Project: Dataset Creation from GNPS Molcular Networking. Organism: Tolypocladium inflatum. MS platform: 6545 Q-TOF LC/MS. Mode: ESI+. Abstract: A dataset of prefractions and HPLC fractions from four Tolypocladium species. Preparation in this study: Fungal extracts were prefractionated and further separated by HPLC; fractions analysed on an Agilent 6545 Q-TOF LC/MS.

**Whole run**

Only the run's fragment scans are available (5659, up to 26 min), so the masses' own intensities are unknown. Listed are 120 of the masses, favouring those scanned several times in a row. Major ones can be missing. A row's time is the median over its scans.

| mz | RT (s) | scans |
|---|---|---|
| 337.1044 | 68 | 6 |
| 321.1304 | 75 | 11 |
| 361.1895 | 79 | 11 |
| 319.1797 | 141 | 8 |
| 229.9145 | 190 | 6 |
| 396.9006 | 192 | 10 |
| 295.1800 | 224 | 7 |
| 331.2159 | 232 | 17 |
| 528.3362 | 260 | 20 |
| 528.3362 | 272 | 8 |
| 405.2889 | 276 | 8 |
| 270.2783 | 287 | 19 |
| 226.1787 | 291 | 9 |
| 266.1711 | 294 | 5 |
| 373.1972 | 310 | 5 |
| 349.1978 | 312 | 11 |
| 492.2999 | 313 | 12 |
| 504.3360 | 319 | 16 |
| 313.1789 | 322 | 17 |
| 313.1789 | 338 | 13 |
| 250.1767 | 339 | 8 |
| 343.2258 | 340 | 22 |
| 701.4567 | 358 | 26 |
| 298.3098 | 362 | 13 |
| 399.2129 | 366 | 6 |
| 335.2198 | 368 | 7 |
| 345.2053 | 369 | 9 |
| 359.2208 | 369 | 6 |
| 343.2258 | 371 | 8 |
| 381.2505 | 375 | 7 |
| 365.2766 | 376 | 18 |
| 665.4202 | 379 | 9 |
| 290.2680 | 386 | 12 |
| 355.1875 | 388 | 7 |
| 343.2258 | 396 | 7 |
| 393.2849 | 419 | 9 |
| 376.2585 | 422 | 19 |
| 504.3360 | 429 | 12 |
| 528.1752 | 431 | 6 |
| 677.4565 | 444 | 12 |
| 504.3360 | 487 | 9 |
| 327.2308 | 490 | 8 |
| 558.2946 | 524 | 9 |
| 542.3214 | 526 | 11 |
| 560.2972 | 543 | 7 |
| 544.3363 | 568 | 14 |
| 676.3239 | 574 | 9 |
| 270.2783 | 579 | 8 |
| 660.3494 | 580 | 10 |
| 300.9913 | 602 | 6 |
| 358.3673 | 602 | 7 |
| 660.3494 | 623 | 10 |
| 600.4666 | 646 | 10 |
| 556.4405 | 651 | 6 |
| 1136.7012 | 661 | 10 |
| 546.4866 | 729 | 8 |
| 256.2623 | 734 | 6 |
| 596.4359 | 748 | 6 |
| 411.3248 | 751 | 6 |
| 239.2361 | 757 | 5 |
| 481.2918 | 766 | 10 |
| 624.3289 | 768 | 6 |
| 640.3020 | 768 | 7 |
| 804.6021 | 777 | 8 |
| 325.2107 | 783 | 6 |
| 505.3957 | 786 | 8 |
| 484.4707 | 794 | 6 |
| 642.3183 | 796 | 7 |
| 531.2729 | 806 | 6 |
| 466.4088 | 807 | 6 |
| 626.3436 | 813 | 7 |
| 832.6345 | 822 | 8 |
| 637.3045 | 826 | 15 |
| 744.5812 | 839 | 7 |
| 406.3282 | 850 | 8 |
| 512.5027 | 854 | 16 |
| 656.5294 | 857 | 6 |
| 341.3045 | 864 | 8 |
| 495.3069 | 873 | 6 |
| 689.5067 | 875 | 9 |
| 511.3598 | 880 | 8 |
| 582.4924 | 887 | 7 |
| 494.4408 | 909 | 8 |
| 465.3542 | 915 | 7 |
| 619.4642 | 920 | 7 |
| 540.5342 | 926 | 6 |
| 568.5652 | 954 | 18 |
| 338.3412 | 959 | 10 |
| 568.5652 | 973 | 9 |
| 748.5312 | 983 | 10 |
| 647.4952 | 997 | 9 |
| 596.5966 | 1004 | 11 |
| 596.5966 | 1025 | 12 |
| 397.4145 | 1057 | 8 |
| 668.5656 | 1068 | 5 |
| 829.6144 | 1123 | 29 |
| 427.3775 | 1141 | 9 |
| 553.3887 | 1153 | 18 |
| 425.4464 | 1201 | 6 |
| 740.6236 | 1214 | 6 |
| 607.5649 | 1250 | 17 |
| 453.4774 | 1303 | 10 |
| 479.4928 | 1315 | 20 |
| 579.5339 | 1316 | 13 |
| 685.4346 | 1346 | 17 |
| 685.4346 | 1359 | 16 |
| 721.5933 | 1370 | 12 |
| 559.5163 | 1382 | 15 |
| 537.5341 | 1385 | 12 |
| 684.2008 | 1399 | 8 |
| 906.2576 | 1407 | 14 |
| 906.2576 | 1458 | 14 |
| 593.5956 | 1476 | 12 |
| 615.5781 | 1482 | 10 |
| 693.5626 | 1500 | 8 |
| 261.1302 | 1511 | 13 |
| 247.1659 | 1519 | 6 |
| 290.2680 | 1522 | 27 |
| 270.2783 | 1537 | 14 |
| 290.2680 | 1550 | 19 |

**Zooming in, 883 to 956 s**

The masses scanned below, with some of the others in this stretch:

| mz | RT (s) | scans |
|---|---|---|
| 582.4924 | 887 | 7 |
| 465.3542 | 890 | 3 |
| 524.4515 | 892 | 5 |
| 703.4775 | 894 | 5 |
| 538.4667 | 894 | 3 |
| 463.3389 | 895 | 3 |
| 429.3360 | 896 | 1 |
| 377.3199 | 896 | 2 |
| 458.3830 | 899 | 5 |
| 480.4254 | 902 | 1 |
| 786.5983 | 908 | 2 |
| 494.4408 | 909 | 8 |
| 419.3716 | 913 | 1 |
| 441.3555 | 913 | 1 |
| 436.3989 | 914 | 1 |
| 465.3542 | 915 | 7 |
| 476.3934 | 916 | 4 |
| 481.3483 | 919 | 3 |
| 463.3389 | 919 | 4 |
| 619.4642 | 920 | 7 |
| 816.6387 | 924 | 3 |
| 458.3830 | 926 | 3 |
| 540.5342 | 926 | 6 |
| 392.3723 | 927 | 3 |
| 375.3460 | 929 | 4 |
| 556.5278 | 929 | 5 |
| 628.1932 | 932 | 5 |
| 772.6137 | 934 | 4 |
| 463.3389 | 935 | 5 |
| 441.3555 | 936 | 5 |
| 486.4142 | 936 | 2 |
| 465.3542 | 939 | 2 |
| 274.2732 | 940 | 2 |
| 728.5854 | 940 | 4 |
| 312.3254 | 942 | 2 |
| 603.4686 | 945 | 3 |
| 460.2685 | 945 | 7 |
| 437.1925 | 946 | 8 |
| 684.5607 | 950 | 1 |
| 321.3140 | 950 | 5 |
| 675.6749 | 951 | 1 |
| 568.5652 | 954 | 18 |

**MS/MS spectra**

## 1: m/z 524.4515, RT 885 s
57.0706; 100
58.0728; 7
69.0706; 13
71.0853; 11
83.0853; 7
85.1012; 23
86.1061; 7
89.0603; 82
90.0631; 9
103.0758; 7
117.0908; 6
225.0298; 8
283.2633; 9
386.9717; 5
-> Tentative composition C28H62NO7+. (p = 0.73).
Annotated peaks:
57.0706 C4H9+
69.0706 C5H9+
71.0853 C5H11+
83.0853 C6H11+
85.1012 C6H13+
103.0758 C5H11O2+
117.0908 C6H13O2+
283.2633 C18H35O2+
Chance of each structure for C28H58O7 [M+NH4]+:
CCCCCCCCCCCCOCCOCCOCCOCCOCCOCCOCCCC: 0.52
CCCCCCCCCCCCCCCCOCCOCCOCCOCCOCCOCCO: 0.04
something else: 0.44

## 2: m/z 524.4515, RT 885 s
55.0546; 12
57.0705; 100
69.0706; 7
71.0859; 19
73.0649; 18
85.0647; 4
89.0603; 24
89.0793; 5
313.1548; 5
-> [M+NH4]+ of C28H58O7; a weak lead is CCCCCCCCCCCCOCCOCCOCCOCCOCCOCCOCCCC or something close to it. (p = 0.51).
Annotated peaks:
55.0546 C4H7+
57.0705 C4H9+
69.0706 C5H9+
71.0859 C5H11+
73.0649 C4H9O+
85.0647 C5H9O+

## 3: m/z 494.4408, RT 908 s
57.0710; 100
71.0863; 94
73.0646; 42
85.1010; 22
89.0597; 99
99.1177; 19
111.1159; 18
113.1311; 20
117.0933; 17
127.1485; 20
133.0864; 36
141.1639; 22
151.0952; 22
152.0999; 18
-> C27H60NO6+; most likely C27H56O6 as [M+NH4]+. No structure assigned. (p = 0.74).
Annotated peaks:
71.0863 C5H11+
73.0646 C4H9O+
85.1010 C6H13+
99.1177 C7H15+
127.1485 C9H19+
141.1639 C10H21+
Chance of each structure for C27H56O6 [M+NH4]+:
CCCCCCCCCCCCCCCCCOCCOCCOCCOCCOCCO: 0.37
CCCCCCCCCCCCCCCCCCOCC(O)COCCOCCOCCO: 0.17
something else: 0.46

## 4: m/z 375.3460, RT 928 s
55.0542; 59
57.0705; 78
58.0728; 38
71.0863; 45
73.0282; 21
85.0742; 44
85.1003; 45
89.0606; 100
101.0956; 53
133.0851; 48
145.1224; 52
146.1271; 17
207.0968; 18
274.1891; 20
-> [M+H]+ of C22H46O4; a weak lead is 1-[2-[2-(2-butoxyethoxy)ethoxy]ethoxy]dodecane, CCCCCCCCCCCCOCCOCCOCCOCCCC or something close to it. (p = 0.52). Class: Organooxygen compounds.
Annotated peaks:
55.0542 C4H7+
57.0705 C4H9+
71.0863 C5H11+
73.0282 C3H5O2+
101.0956 C6H13O+
145.1224 C8H17O2+
Chance of each structure for C22H46O4 [M+H]+:
1-[2-[2-(2-butoxyethoxy)ethoxy]ethoxy]dodecane, CCCCCCCCCCCCOCCOCCOCCOCCCC: 0.47
2-[2-(2-hexadecoxyethoxy)ethoxy]ethanol, CCCCCCCCCCCCCCCCOCCOCCOCCO: 0.09
something else: 0.44

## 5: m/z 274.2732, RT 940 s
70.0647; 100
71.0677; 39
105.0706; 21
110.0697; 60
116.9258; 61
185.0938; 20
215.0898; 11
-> Tentative composition C16H36NO2+. Some main peaks are unassigned, so the spectrum may be mixed.

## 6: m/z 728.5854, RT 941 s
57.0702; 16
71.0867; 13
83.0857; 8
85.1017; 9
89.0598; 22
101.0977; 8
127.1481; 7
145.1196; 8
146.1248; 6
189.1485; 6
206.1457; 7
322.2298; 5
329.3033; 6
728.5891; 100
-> C38H82NO11+; most likely C38H78O11 as [M+NH4]+. No structure assigned. (p = 0.74).
Annotated peaks:
57.0702 C4H9+
83.0857 C6H11+
85.1017 C6H13+
127.1481 C9H19+
189.1485 C10H21O3+
322.2298 C23H30O+•
728.5891 C38H82NO11+ (precursor)
Chance of each structure for C38H78O11 [M+NH4]+:
CCCCCCCCCCCCCCCCCCOCCOCCOCCOCCOCCOCCOCCOCCOCCOCCO: 0.38
CCCCCCCCCCCCOCC(C)OCC(C)OCC(C)OCC(C)OCC(C)OCC(C)OCCOCCOCCOCCO: 0.05
CCCCCCCCCCCCCOCC(C)OCC(C)OCC(C)OCC(C)OCC(C)OCCOCCOCCOCCOCCO: 0.03
something else: 0.54

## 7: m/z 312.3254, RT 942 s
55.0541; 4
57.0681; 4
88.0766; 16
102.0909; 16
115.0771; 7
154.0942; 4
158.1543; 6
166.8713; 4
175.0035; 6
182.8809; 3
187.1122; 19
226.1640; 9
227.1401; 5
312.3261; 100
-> Tentative composition C20H42NO+.

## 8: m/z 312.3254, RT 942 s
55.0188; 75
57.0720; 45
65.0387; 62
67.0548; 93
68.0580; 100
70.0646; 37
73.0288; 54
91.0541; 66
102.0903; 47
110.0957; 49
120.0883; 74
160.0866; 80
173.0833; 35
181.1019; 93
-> The ion is C20H42NO+. A better scan would help confirm this.

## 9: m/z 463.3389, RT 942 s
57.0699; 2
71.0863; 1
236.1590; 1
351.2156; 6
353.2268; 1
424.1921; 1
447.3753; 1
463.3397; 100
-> Tentative composition C26H48NaO5+. (p = 0.65).
Annotated peaks:
57.0699 C4H9+
71.0863 C5H11+
351.2156 C18H32NaO5+
463.3397 C26H48NaO5+ (precursor)

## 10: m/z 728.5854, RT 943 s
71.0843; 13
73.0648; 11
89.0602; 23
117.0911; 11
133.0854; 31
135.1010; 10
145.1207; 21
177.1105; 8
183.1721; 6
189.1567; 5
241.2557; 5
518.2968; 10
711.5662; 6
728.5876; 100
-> [M+NH4]+ of C38H78O11; a weak lead is CCCCCCCCCCCCCCCCCCOCCOCCOCCOCCOCCOCCOCCOCCOCCOCCO or something close to it. (p = 0.54). Class: Organooxygen compounds.
Annotated peaks:
73.0648 C4H9O+
117.0911 C6H13O2+
135.1010 C6H15O3+
728.5876 C38H82NO11+ (precursor)

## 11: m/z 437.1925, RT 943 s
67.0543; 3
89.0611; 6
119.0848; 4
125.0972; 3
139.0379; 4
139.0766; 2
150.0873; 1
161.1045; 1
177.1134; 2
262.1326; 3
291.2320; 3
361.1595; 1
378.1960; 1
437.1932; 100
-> Tentative composition C24H30NaO6+. A better scan would help confirm this.

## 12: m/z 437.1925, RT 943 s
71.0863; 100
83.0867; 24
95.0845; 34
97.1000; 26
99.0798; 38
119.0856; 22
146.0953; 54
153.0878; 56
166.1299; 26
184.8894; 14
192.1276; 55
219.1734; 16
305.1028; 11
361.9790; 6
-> Tentative composition C24H30NaO6+. A better scan would help confirm this.

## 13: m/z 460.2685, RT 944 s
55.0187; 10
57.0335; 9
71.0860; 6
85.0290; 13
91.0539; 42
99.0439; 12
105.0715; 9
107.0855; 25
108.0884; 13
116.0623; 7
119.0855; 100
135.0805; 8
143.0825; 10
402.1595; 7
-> Tentative composition C26H38NO6+. A better scan would help confirm this. (p = 0.78).
Annotated peaks:
55.0187 C3H3O+
57.0335 C3H5O+
71.0860 C5H11+
85.0290 C4H5O2+
91.0539 C7H7+
99.0439 C5H7O2+
107.0855 C8H11+
119.0855 C9H11+
135.0805 C9H11O+

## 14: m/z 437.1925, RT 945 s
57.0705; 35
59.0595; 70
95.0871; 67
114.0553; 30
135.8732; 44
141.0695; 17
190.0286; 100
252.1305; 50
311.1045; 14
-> Tentative composition C24H30NaO6+. A better scan would help confirm this. Some main peaks are unassigned, so the spectrum may be mixed.

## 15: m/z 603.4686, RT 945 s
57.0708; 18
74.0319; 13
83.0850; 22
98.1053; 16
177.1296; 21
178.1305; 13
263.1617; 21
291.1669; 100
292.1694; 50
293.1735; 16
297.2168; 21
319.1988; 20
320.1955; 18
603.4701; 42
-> Fragments with one fitting formula: 83.0850 C6H11+.

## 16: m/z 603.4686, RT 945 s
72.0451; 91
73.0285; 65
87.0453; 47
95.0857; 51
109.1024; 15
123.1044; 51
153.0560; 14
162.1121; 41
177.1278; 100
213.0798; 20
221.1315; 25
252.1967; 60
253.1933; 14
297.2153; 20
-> Fragments with one fitting formula: 95.0857 C7H11+, 73.0285 C3H5O2+, 72.0451 C3H6NO+.

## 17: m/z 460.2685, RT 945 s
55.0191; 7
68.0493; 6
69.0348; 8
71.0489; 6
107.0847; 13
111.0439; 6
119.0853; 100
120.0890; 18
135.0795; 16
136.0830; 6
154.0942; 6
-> Tentative composition C26H38NO6+. A better scan would help confirm this. (p = 0.80).
Annotated peaks:
68.0493 C4H6N+
71.0489 C4H7O+
111.0439 C6H7O2+
119.0853 C9H11+

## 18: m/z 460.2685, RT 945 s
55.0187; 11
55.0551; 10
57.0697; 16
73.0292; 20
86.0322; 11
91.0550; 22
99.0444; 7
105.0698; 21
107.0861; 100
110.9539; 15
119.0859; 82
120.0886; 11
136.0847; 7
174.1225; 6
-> Tentative composition C26H38NO6+. A better scan would help confirm this. (p = 0.78).
Annotated peaks:
55.0187 C3H3O+
55.0551 C4H7+
57.0697 C4H9+
73.0292 C3H5O2+
91.0550 C7H7+
99.0444 C5H7O2+
105.0698 C8H9+
107.0861 C8H11+
119.0859 C9H11+

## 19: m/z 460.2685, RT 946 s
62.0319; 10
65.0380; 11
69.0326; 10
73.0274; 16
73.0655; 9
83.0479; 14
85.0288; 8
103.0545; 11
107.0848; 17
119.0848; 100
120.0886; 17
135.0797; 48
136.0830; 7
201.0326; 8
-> Tentative composition C26H38NO6+. A better scan would help confirm this. (p = 0.71).
Annotated peaks:
65.0380 C5H5+
69.0326 C4H5O+
73.0655 C4H9O+
85.0288 C4H5O2+
103.0545 C8H7+
107.0848 C8H11+
119.0848 C9H11+
135.0797 C9H11O+

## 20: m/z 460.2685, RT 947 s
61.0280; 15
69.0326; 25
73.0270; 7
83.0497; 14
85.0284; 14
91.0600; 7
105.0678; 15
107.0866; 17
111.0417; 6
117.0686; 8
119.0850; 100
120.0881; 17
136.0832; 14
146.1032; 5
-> Tentative composition C26H38NO6+. A better scan would help confirm this. (p = 0.80).
Annotated peaks:
61.0280 C2H5O2+
83.0497 C5H7O+
85.0284 C4H5O2+
107.0866 C8H11+
119.0850 C9H11+

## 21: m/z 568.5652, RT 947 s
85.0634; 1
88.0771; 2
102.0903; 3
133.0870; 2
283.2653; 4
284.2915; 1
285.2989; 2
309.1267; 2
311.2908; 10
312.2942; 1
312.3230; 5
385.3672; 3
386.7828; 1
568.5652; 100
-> Tentative composition C36H74NO3+.

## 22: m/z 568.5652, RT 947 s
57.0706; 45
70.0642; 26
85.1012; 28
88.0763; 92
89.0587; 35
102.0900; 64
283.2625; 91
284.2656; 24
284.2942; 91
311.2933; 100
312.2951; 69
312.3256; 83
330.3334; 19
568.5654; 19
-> The ion is C36H74NO3+. A better scan would help confirm this. (p = 0.92).
Annotated peaks:
57.0706 C4H9+
85.1012 C6H13+
283.2625 C18H35O2+
284.2942 C18H38NO+
312.3256 C20H42NO+
568.5654 C36H74NO3+ (precursor)

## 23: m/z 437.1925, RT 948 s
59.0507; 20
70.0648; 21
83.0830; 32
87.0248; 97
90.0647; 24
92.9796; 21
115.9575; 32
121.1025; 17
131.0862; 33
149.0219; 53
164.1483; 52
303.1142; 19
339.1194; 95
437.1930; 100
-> Fragments with one fitting formula: 131.0862 C10H11+, 70.0648 C4H8N+. Possible markers: 70.0648 (proline immonium).

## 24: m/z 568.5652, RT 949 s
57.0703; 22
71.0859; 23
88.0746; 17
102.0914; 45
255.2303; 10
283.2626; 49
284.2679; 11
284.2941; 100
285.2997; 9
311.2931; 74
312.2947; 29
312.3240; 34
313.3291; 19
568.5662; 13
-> The ion is C36H74NO3+. A better scan would help confirm this. (p = 0.92).
Annotated peaks:
57.0703 C4H9+
71.0859 C5H11+
283.2626 C18H35O2+
284.2941 C18H38NO+
568.5662 C36H74NO3+ (precursor)

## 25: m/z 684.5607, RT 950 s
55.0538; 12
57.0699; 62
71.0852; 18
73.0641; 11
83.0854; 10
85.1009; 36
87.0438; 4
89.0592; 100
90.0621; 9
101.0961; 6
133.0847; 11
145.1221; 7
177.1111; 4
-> [M+NH4]+ of C36H74O10; a weak lead is CCCCCCCCCCCCCCCCCCOCCOCCOCCOCCOCCOCCOCCOCCOCCO or something close to it. (p = 0.59). Class: Organooxygen compounds.
Annotated peaks:
55.0538 C4H7+
57.0699 C4H9+
71.0852 C5H11+
73.0641 C4H9O+
83.0854 C6H11+
85.1009 C6H13+
87.0438 C4H7O2+
101.0961 C6H13O+
145.1221 C8H17O2+

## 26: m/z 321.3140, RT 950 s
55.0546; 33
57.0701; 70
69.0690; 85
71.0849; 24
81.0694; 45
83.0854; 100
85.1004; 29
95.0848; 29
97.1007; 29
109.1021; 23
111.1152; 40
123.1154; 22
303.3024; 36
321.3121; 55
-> Fragments with one fitting formula: 97.1007 C7H13+, 83.0854 C6H11+, 81.0694 C6H9+, 71.0849 C5H11+, 57.0701 C4H9+, 55.0546 C4H7+.

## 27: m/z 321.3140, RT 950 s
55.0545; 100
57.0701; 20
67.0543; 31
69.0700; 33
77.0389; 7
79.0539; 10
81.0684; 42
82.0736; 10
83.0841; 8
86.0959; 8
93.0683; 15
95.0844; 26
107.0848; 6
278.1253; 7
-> Tentative composition C22H41O+. A better scan would help confirm this. (p = 0.90).
Annotated peaks:
55.0545 C4H7+
57.0701 C4H9+
67.0543 C5H7+
69.0700 C5H9+
77.0389 C6H5+
79.0539 C6H7+
107.0848 C8H11+

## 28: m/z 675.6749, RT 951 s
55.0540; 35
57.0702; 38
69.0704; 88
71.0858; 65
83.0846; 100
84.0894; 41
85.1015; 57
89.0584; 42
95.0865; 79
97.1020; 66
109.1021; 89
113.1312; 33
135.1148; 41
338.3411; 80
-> Likely the lipid FA 22:1 amide (C22H43NO, [2M+H]+). Another ion of the same compound would help confirm this. (p = 0.87).
Annotated peaks:
55.0540 C4H7+
57.0702 C4H9+
69.0704 C5H9+
71.0858 C5H11+
83.0846 C6H11+
85.1015 C6H13+
95.0865 C7H11+
97.1020 C7H13+
109.1021 C8H13+
338.3411 C22H44NO+

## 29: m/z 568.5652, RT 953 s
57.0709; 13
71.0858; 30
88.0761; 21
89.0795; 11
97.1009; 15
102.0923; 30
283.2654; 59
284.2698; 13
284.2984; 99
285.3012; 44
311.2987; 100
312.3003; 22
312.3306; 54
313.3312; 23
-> Tentative composition C36H74NO3+. A better scan would help confirm this.

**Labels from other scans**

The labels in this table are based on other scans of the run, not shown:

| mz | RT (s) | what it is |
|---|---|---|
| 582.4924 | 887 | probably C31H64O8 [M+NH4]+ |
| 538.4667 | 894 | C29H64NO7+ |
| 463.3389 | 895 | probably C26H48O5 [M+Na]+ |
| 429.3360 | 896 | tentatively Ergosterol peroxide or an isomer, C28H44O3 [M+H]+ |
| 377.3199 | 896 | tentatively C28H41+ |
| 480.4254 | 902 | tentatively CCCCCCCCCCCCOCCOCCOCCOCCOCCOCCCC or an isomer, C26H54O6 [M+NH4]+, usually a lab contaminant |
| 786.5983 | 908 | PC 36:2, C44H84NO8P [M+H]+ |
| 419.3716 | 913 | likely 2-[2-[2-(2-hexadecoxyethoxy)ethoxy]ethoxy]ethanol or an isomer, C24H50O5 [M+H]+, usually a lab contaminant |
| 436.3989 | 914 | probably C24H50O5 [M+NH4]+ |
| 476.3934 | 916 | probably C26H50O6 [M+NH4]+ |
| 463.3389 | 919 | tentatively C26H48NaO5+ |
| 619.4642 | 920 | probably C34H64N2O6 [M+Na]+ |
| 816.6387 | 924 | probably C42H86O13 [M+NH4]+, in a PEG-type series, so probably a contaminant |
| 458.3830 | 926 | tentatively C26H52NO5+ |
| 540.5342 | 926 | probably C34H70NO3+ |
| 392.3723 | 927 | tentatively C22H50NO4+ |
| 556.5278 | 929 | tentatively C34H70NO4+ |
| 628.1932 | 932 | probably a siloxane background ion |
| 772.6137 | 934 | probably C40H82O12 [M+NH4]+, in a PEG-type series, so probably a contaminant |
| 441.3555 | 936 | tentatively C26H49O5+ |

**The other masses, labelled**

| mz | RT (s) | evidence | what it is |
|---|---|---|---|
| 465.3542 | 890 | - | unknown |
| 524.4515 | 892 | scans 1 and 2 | tentatively CCCCCCCCCCCCOCCOCCOCCOCCOCCOCCOCCCC or an isomer, C28H58O7 [M+NH4]+, usually a lab contaminant |
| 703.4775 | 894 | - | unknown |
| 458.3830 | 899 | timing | probably [M+NH4]+ of the molecule that gives 463.3389 (C26H48O5) |
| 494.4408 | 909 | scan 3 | probably C27H56O6 [M+NH4]+ |
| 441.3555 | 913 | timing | probably [M+Na]+ of the molecule that gives 436.3989 (C24H50O5) |
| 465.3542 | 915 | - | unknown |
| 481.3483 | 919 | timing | probably [M+Na]+ of the molecule that gives 476.3934 (C26H50O6) |
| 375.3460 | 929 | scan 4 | tentatively 1-[2-[2-(2-butoxyethoxy)ethoxy]ethoxy]dodecane or an isomer, C22H46O4 [M+H]+, usually a lab contaminant |
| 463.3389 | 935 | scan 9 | tentatively C26H48NaO5+ |
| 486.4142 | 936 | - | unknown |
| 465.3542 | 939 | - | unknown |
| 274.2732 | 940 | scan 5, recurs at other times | tentatively C16H36NO2+ (the spectrum may be mixed) (perhaps background, or a peak's tail) |
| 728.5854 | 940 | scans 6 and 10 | tentatively CCCCCCCCCCCCCCCCCCOCCOCCOCCOCCOCCOCCOCCOCCOCCOCCO or an isomer, C38H78O11 [M+NH4]+, usually a lab contaminant |
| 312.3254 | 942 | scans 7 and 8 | tentatively C20H42NO+ |
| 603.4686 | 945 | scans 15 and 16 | unknown |
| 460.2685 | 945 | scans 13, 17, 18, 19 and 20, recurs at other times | tentatively C26H38NO6+ (perhaps background, or a peak's tail) |
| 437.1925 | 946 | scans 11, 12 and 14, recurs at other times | tentatively C24H30NaO6+ (perhaps background, or a peak's tail) |
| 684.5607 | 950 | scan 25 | tentatively CCCCCCCCCCCCCCCCCCOCCOCCOCCOCCOCCOCCOCCOCCOCCO or an isomer, C36H74O10 [M+NH4]+, usually a lab contaminant |
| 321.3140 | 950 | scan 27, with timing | probably [M+H-NH3]+ of the molecule that gives 675.6749 (likely FA 22:1 amide), usually a lab contaminant |
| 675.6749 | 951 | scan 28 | likely FA 22:1 amide, C22H43NO [2M+H]+, usually a lab contaminant |
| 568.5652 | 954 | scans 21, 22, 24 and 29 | tentatively C36H74NO3+ |

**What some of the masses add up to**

- At 895 s, 2 masses probably come from one molecule, C26H48O5: 463.3389 [M+Na]+ and 458.3830 [M+NH4]+.
- At 914 s, 2 masses probably come from one molecule, C24H50O5: 436.3989 [M+NH4]+ and 441.3555 [M+Na]+.
- At 916 s, 2 masses probably come from one molecule, C26H50O6: 476.3934 [M+NH4]+ and 481.3483 [M+Na]+.
- At 951 s, 2 masses probably come from one molecule, likely FA 22:1 amide (C22H43NO), usually a lab contaminant: 675.6749 [2M+H]+ and 321.3140 [M+H-NH3]+.